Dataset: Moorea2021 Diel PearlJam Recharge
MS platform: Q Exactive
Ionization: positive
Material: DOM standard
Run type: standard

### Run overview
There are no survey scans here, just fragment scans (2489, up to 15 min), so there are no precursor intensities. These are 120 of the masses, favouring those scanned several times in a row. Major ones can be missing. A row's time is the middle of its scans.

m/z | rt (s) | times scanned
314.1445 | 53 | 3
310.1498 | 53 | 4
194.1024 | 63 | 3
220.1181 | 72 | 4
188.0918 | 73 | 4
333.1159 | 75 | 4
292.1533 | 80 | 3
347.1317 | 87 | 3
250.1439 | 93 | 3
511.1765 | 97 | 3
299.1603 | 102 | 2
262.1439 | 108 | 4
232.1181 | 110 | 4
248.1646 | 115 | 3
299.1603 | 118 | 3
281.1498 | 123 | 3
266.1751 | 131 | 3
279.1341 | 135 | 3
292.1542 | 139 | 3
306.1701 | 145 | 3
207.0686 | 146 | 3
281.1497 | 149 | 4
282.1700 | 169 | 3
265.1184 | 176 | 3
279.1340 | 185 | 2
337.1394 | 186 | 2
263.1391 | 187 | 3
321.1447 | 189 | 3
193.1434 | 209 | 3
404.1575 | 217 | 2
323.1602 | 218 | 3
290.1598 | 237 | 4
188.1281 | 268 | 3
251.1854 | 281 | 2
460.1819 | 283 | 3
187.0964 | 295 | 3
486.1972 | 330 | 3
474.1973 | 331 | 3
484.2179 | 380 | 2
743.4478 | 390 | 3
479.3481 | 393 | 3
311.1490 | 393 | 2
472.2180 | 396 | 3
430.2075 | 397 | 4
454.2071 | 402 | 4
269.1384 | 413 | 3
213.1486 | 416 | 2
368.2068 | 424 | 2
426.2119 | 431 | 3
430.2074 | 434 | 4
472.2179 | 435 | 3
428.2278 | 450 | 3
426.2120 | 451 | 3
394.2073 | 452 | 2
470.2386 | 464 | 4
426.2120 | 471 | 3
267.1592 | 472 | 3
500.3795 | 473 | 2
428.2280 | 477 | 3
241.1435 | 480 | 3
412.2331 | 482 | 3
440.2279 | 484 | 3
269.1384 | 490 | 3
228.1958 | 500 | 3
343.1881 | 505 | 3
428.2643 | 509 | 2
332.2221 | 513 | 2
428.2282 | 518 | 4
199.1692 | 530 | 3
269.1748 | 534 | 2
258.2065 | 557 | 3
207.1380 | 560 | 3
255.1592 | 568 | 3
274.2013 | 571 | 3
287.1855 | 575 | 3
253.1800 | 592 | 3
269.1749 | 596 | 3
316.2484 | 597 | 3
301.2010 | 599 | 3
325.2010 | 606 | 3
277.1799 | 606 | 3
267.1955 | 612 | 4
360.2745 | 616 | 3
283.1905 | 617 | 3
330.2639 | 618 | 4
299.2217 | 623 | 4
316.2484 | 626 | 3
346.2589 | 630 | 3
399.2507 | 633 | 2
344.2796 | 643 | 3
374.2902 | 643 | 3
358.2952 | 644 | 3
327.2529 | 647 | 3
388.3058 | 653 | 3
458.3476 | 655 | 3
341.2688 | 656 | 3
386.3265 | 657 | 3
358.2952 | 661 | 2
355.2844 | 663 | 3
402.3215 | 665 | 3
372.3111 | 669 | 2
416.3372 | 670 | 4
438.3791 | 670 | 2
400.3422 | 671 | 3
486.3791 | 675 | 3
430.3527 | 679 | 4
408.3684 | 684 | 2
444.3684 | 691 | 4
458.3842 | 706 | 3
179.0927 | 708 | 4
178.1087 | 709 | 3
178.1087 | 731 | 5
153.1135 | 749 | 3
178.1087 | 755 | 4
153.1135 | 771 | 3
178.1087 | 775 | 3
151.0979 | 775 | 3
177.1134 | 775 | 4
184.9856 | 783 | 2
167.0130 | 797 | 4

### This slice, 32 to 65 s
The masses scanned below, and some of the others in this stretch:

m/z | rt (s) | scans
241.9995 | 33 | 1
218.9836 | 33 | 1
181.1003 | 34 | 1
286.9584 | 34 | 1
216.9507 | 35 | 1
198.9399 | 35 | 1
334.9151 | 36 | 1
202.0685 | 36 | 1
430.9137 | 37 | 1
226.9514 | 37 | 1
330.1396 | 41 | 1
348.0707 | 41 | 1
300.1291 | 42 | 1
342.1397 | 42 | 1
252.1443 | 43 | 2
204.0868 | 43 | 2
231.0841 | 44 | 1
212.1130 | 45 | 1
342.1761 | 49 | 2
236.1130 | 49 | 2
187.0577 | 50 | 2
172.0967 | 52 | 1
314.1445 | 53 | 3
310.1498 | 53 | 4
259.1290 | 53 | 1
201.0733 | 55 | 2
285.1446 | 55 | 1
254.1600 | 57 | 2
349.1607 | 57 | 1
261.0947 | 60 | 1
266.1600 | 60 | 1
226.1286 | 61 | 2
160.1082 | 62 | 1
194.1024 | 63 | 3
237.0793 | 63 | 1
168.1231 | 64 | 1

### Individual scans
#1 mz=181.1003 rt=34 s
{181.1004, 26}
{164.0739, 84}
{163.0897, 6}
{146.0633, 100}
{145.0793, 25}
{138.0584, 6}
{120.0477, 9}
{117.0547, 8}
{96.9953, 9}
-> Likely formula C6H16N2O2S ([M+H]+, ion C6H17N2O2S+). Estimated probability 0.77.
Peak assignments: 120.0477: C4H10NOS+ (C2H7NO lost); 138.0584: C4H12NO2S+ (C2H5N lost); 145.0793: C6H13N2S+ (2 H2O lost); 146.0633: C6H12NOS+ (H2O + NH3 lost); 163.0897: C6H15N2OS+ (H2O lost); 164.0739: C6H14NO2S+ (NH3 lost); 181.1004: C6H17N2O2S+ (precursor)

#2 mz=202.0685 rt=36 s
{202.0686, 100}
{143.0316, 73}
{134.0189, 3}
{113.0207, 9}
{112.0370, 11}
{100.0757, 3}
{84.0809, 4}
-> Likely formula C6H13NO5 ([M+Na]+, ion C6H13NNaO5+). Estimated probability 0.95. Likely class: Organooxygen compounds.
Peak assignments: 84.0809: C5H10N+; 100.0757: C5H10NO+; 112.0370: C3H7NNaO2+ (C3H6O3 lost); 113.0207: C3H6NaO3+ (C3H7NO2 lost); 143.0316: C4H8NaO4+ (C2H5NO lost); 202.0686: C6H13NNaO5+ (precursor)

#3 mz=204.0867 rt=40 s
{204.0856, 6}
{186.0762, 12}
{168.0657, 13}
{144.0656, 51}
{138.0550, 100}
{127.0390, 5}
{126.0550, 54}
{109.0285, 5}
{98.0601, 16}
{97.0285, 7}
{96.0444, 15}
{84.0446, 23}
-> N-acetylglucosamine, C8H15NO6, [M+H-H2O]+, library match (level 2). SMILES CC(O)=NC1C(O)OC(CO)C(O)C1O The isomer N-Acetyl-D-Mannosamine (CC(=O)NC(C=O)C(O)C(O)C(O)CO) fits about as well. Class: Organic oxygen compounds / Organooxygen compounds.
Peak assignments: 84.0446: C4H6NO+; 96.0444: C5H6NO+; 97.0285: C5H5O2+; 98.0601: C5H8NO+; 109.0285: C6H5O2+; 126.0550: C6H8NO2+ (C2H6O3 lost); 127.0390: C6H7O3+ (C2H7NO2 lost); 138.0550: C7H8NO2+; 144.0656: C6H10NO3+ (C2H4O2 lost); 168.0657: C8H10NO3+ (2 H2O lost); 186.0762: C8H12NO4+ (H2O lost); 204.0856: C8H14NO5+ (precursor)

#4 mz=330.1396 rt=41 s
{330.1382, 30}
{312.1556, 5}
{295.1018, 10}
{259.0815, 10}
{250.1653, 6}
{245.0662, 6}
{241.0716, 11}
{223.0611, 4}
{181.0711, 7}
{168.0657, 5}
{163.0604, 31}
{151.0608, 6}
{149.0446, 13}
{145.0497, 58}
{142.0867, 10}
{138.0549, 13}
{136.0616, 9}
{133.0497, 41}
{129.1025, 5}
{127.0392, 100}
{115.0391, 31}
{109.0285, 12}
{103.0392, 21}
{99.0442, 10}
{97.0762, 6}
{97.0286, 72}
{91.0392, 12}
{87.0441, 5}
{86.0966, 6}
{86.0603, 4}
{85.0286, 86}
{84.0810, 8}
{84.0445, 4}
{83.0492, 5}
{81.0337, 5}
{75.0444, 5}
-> Likely formula C11H20O10 ([M+NH4]+, ion C11H24NO10+). Estimated probability 0.97.
Peak assignments: 75.0444: C3H7O2+; 81.0337: C5H5O+; 83.0492: C5H7O+; 85.0286: C4H5O2+; 87.0441: C4H7O2+; 91.0392: C3H7O3+; 97.0286: C5H5O2+; 99.0442: C5H7O2+; 103.0392: C4H7O3+; 109.0285: C6H5O2+; 115.0391: C5H7O3+; 127.0392: C6H7O3+; 133.0497: C5H9O4+; 145.0497: C6H9O4+; 149.0446: C5H9O5+; 151.0608: C5H11O5+; 163.0604: C6H11O5+; 168.0657: C8H10NO3+; 181.0711: C6H13O6+; 241.0716: C11H13O6+; 245.0662: C10H13O7+; 259.0815: C11H15O7+; 295.1018: C11H19O9+ (H2O + NH3 lost); 330.1382: C11H24NO10+ (precursor)

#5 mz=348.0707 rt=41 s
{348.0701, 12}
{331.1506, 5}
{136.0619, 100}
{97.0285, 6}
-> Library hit: 3'-AMP; C10H14N5O7P; [M+H]+; Nc1ncnc2c1ncn2C1OC(CO)C(OP(=O)(O)O)C1O. (Ribonucleoside 3'-phosphates).
Peak assignments: 97.0285: C5H5O2+; 136.0619: C5H6N5+ protonated adenine; 348.0701: C10H15N5O7P+ (precursor)

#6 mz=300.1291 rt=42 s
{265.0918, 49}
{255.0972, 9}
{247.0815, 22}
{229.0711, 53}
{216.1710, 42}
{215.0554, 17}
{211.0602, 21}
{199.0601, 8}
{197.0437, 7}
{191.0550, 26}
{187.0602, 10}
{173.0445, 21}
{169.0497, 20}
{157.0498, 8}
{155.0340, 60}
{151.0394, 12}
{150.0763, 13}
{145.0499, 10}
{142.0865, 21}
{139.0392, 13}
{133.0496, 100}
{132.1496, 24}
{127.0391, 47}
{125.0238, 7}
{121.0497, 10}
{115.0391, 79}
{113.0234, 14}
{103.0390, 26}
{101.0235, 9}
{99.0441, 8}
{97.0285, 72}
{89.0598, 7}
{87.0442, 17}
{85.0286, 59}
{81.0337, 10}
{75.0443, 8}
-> The ion is C10H22NO9+. Estimated probability 0.91.
Peak assignments: 75.0443: C3H7O2+; 81.0337: C5H5O+; 85.0286: C4H5O2+; 87.0442: C4H7O2+; 89.0598: C4H9O2+; 97.0285: C5H5O2+; 99.0441: C5H7O2+; 101.0235: C4H5O3+; 103.0390: C4H7O3+; 113.0234: C5H5O3+; 115.0391: C5H7O3+; 121.0497: C4H9O4+; 125.0238: C6H5O3+; 127.0391: C6H7O3+; 133.0496: C5H9O4+; 139.0392: C7H7O3+; 145.0499: C6H9O4+; 150.0763: C5H12NO4+; 151.0394: C8H7O3+; 155.0340: C7H7O4+; 157.0498: C7H9O4+; 169.0497: C8H9O4+; 173.0445: C7H9O5+; 187.0602: C8H11O5+; 191.0550: C7H11O6+; 197.0437: C9H9O5+; 199.0601: C9H11O5+; 211.0602: C10H11O5+; 215.0554: C9H11O6+; 229.0711: C10H13O6+; 247.0815: C10H15O7+ (2 H2O + NH3 lost); 265.0918: C10H17O8+ (H2O + NH3 lost)

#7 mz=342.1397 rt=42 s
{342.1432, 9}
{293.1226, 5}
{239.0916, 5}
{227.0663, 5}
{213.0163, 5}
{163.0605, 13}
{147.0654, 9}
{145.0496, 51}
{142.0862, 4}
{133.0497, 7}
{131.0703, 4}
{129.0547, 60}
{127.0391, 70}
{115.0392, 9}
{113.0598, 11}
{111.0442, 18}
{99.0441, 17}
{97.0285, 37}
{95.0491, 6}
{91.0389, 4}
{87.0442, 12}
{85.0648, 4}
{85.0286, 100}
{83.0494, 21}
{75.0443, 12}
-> Likely formula C12H20O10 ([M+NH4]+, ion C12H24NO10+). Estimated probability 0.93.
Peak assignments: 75.0443: C3H7O2+; 83.0494: C5H7O+; 85.0286: C4H5O2+; 85.0648: C5H9O+; 87.0442: C4H7O2+; 91.0389: C3H7O3+; 95.0491: C6H7O+; 97.0285: C5H5O2+; 99.0441: C5H7O2+; 111.0442: C6H7O2+; 113.0598: C6H9O2+; 115.0392: C5H7O3+; 127.0391: C6H7O3+; 129.0547: C6H9O3+; 131.0703: C6H11O3+; 133.0497: C5H9O4+; 145.0496: C6H9O4+; 147.0654: C6H11O4+; 163.0605: C6H11O5+; 342.1432: C12H24NO10+ (precursor)

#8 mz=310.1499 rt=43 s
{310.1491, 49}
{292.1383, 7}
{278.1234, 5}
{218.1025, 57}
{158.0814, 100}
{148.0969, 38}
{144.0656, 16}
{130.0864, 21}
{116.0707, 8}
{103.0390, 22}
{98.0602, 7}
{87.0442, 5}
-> The ion is C12H24NO8+. Estimated probability 0.97.
Peak assignments: 87.0442: C4H7O2+; 98.0602: C5H8NO+; 103.0390: C4H7O3+; 116.0707: C5H10NO2+; 130.0864: C6H12NO2+; 144.0656: C6H10NO3+; 148.0969: C6H14NO3+; 158.0814: C7H12NO3+; 218.1025: C9H16NO5+ (C3H8O3 lost); 278.1234: C11H20NO7+ (CH4O lost); 292.1383: C12H22NO7+ (H2O lost); 310.1491: C12H24NO8+ (precursor)

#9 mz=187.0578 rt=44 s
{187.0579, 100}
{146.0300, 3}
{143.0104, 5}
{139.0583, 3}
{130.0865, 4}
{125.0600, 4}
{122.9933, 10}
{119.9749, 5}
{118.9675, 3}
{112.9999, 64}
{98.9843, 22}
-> Ion formula probably C6H12NaO5+. This scan alone may not settle the call.

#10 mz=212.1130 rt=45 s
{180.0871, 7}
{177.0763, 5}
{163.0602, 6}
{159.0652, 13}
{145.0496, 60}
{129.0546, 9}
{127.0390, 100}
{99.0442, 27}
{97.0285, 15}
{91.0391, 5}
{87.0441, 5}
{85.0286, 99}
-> Likely formula C7H14O6 ([M+NH4]+, ion C7H18NO6+). Estimated probability 0.97. Likely class: Organooxygen compounds.
Peak assignments: 85.0286: C4H5O2+; 87.0441: C4H7O2+; 91.0391: C3H7O3+; 97.0285: C5H5O2+; 99.0442: C5H7O2+; 127.0390: C6H7O3+; 129.0546: C6H9O3+; 145.0496: C6H9O4+; 159.0652: C7H11O4+ (2 H2O + NH3 lost); 163.0602: C6H11O5+; 177.0763: C7H13O5+ (H2O + NH3 lost); 180.0871: C6H14NO5+ (CH4O lost)
Structure candidates for C7H14O6 [M+NH4]+, most likely first: Methyl beta-galactoside, COC1OC(CO)C(O)C(O)C1O, p=50%; 1-(5-hydroxy-4-methoxy-1,3-dioxan-2-yl)ethane-1,2-diol, COC1OC(C(O)CO)OCC1O, p=11%; none of these, p=39%

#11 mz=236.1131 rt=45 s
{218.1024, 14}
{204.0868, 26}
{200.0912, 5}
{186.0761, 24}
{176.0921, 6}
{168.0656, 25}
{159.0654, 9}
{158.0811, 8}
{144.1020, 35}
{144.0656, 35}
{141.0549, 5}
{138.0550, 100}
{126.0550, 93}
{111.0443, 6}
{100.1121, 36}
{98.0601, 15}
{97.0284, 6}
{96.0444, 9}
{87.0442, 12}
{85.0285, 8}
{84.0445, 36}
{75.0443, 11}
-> Likely Methyl 2-acetamido-2-deoxy-glucopyranoside, COC1OC(CO)C(O)C(O)C1NC(C)=O or a close isomer (C9H17NO6, [M+H]+). Estimated probability 0.75. Likely class: Organooxygen compounds.
Peak assignments: 75.0443: C3H7O2+; 84.0445: C4H6NO+; 85.0285: C4H5O2+; 87.0442: C4H7O2+; 96.0444: C5H6NO+; 97.0284: C5H5O2+; 98.0601: C5H8NO+; 100.1121: C6H14N+; 111.0443: C6H7O2+; 126.0550: C6H8NO2+; 138.0550: C7H8NO2+; 141.0549: C7H9O3+; 144.0656: C6H10NO3+ (C3H8O3 lost); 144.1020: C7H14NO2+ (C2H4O4 lost); 158.0811: C7H12NO3+ (C2H6O3 lost); 159.0654: C7H11O4+ (C2H7NO2 lost); 168.0656: C8H10NO3+; 176.0921: C7H14NO4+ (C2H4O2 lost); 186.0761: C8H12NO4+; 200.0912: C9H14NO4+ (2 H2O lost); 204.0868: C8H14NO5+ (CH4O lost); 218.1024: C9H16NO5+ (H2O lost)

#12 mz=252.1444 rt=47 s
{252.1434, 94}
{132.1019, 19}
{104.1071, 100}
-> Likely formula C10H22NO6 ([M]+, ion C10H22NO6+). Estimated probability 0.78.
Peak assignments: 104.1071: C5H14NO+; 132.1019: C6H14NO2+; 252.1434: C10H22NO6+ (precursor)
Structure candidates for C10H22NO6 [M]+, most likely first: C[N+](C)(C)CCOC(=O)C(O)C(O)C(O)CO (in silico), p=20%; none of these, p=80%

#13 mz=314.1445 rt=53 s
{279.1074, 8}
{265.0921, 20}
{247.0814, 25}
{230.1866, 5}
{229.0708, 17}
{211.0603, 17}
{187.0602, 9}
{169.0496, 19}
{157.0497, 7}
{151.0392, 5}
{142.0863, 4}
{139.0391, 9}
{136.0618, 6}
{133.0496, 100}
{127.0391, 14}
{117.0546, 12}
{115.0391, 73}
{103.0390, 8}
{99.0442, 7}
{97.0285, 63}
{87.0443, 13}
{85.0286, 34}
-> Likely formula C11H20O9 ([M+NH4]+, ion C11H24NO9+). Estimated probability 0.98. Likely class: Organooxygen compounds.
Peak assignments: 85.0286: C4H5O2+; 87.0443: C4H7O2+; 97.0285: C5H5O2+; 99.0442: C5H7O2+; 103.0390: C4H7O3+; 115.0391: C5H7O3+; 117.0546: C5H9O3+; 127.0391: C6H7O3+; 133.0496: C5H9O4+; 139.0391: C7H7O3+; 151.0392: C8H7O3+; 157.0497: C7H9O4+; 169.0496: C8H9O4+; 187.0602: C8H11O5+; 211.0603: C10H11O5+; 229.0708: C10H13O6+; 247.0814: C10H15O7+; 265.0921: C10H17O8+; 279.1074: C11H19O8+ (H2O + NH3 lost)

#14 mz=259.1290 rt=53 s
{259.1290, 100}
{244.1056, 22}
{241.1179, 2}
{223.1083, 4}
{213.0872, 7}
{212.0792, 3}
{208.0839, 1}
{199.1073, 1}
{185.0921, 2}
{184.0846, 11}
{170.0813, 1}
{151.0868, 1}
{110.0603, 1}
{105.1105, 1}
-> Likely formula C11H18N2O5 ([M+H]+, ion C11H19N2O5+). Estimated probability 1.00.
Peak assignments: 110.0603: C6H8NO+; 151.0868: C8H11N2O+; 170.0813: C8H12NO3+ (C3H7NO2 lost); 184.0846: C8H12N2O3+•; 185.0921: C8H13N2O3+ (C3H6O2 lost); 199.1073: C9H15N2O3+ (C2H4O2 lost); 212.0792: C9H12N2O4+•; 213.0872: C9H13N2O4+ (C2H6O lost); 223.1083: C11H15N2O3+ (2 H2O lost); 241.1179: C11H17N2O4+ (H2O lost); 244.1056: C10H16N2O5+•; 259.1290: C11H19N2O5+ (precursor)
Structure candidates for C11H18N2O5 [M+H]+, most likely first: aplysiapalythine C, CN=C1CC(O)(CO)CC(NCC(=O)O)=C1OC, p=29%; COC1=C(NC=C(O)CO)CC(O)(CO)CC1=N (in silico), p=6%; none of these, p=65%

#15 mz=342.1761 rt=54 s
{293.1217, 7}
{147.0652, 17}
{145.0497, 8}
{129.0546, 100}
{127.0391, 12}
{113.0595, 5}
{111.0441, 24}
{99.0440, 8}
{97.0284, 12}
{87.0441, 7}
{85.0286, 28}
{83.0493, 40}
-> Likely formula C13H24O9 ([M+NH4]+, ion C13H28NO9+). Estimated probability 0.98.
Peak assignments: 83.0493: C5H7O+; 85.0286: C4H5O2+; 87.0441: C4H7O2+; 97.0284: C5H5O2+; 99.0440: C5H7O2+; 111.0441: C6H7O2+; 113.0595: C6H9O2+; 127.0391: C6H7O3+; 129.0546: C6H9O3+; 145.0497: C6H9O4+; 147.0652: C6H11O4+

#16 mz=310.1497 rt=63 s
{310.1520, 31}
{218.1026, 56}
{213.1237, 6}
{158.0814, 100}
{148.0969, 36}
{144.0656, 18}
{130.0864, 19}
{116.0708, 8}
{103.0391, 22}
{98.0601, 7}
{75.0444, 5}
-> Likely formula C12H23NO8 ([M+H]+, ion C12H24NO8+). Estimated probability 0.92.
Peak assignments: 75.0444: C3H7O2+; 98.0601: C5H8NO+; 103.0391: C4H7O3+; 116.0708: C5H10NO2+; 130.0864: C6H12NO2+; 144.0656: C6H10NO3+; 148.0969: C6H14NO3+; 158.0814: C7H12NO3+; 218.1026: C9H16NO5+ (C3H8O3 lost); 310.1520: C12H24NO8+ (precursor)
Structure candidates for C12H23NO8 [M+H]+, most likely first: COC1OC(CC2(CO)NCC(O)C2O)C(O)C(O)C1O, p=7%; COC1OC(CN2CC(O)C(O)C2CO)C(O)C(O)C1O, p=5%; none of these, p=88%

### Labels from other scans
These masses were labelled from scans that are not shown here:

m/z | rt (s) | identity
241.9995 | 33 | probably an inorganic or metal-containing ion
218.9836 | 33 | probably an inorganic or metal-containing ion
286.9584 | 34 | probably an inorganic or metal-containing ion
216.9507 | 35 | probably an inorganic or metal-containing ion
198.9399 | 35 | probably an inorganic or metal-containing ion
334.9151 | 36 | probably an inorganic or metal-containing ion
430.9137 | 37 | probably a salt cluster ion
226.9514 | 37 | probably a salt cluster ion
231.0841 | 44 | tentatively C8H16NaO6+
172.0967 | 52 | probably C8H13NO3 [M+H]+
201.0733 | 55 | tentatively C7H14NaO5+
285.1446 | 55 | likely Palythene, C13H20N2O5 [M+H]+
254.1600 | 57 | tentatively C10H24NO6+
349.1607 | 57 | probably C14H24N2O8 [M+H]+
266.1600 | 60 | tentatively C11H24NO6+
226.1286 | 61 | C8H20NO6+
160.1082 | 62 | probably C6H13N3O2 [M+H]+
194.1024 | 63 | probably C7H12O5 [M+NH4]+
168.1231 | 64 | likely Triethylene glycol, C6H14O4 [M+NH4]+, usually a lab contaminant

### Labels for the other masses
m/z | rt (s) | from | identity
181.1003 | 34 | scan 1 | probably C6H16N2O2S [M+H]+
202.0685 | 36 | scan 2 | probably C6H13NO5 [M+Na]+
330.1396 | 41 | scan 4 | probably C11H20O10 [M+NH4]+
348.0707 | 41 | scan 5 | putatively 3'-AMP, C10H14N5O7P [M+H]+
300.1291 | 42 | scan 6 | C10H22NO9+
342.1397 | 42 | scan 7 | probably C12H20O10 [M+NH4]+
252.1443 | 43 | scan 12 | probably C10H22NO6 [M]+
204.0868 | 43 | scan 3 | putatively N-acetylglucosamine or an isomer, C8H15NO6 [M+H-H2O]+
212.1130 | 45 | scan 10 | probably C7H14O6 [M+NH4]+
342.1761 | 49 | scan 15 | probably C13H24O9 [M+NH4]+
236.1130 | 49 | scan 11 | likely Methyl 2-acetamido-2-deoxy-glucopyranoside or an isomer, C9H17NO6 [M+H]+
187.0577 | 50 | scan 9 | tentatively C6H12NaO5+
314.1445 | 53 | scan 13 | probably C11H20O9 [M+NH4]+
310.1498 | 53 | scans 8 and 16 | probably C12H23NO8 [M+H]+
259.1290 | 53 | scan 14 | probably C11H18N2O5 [M+H]+
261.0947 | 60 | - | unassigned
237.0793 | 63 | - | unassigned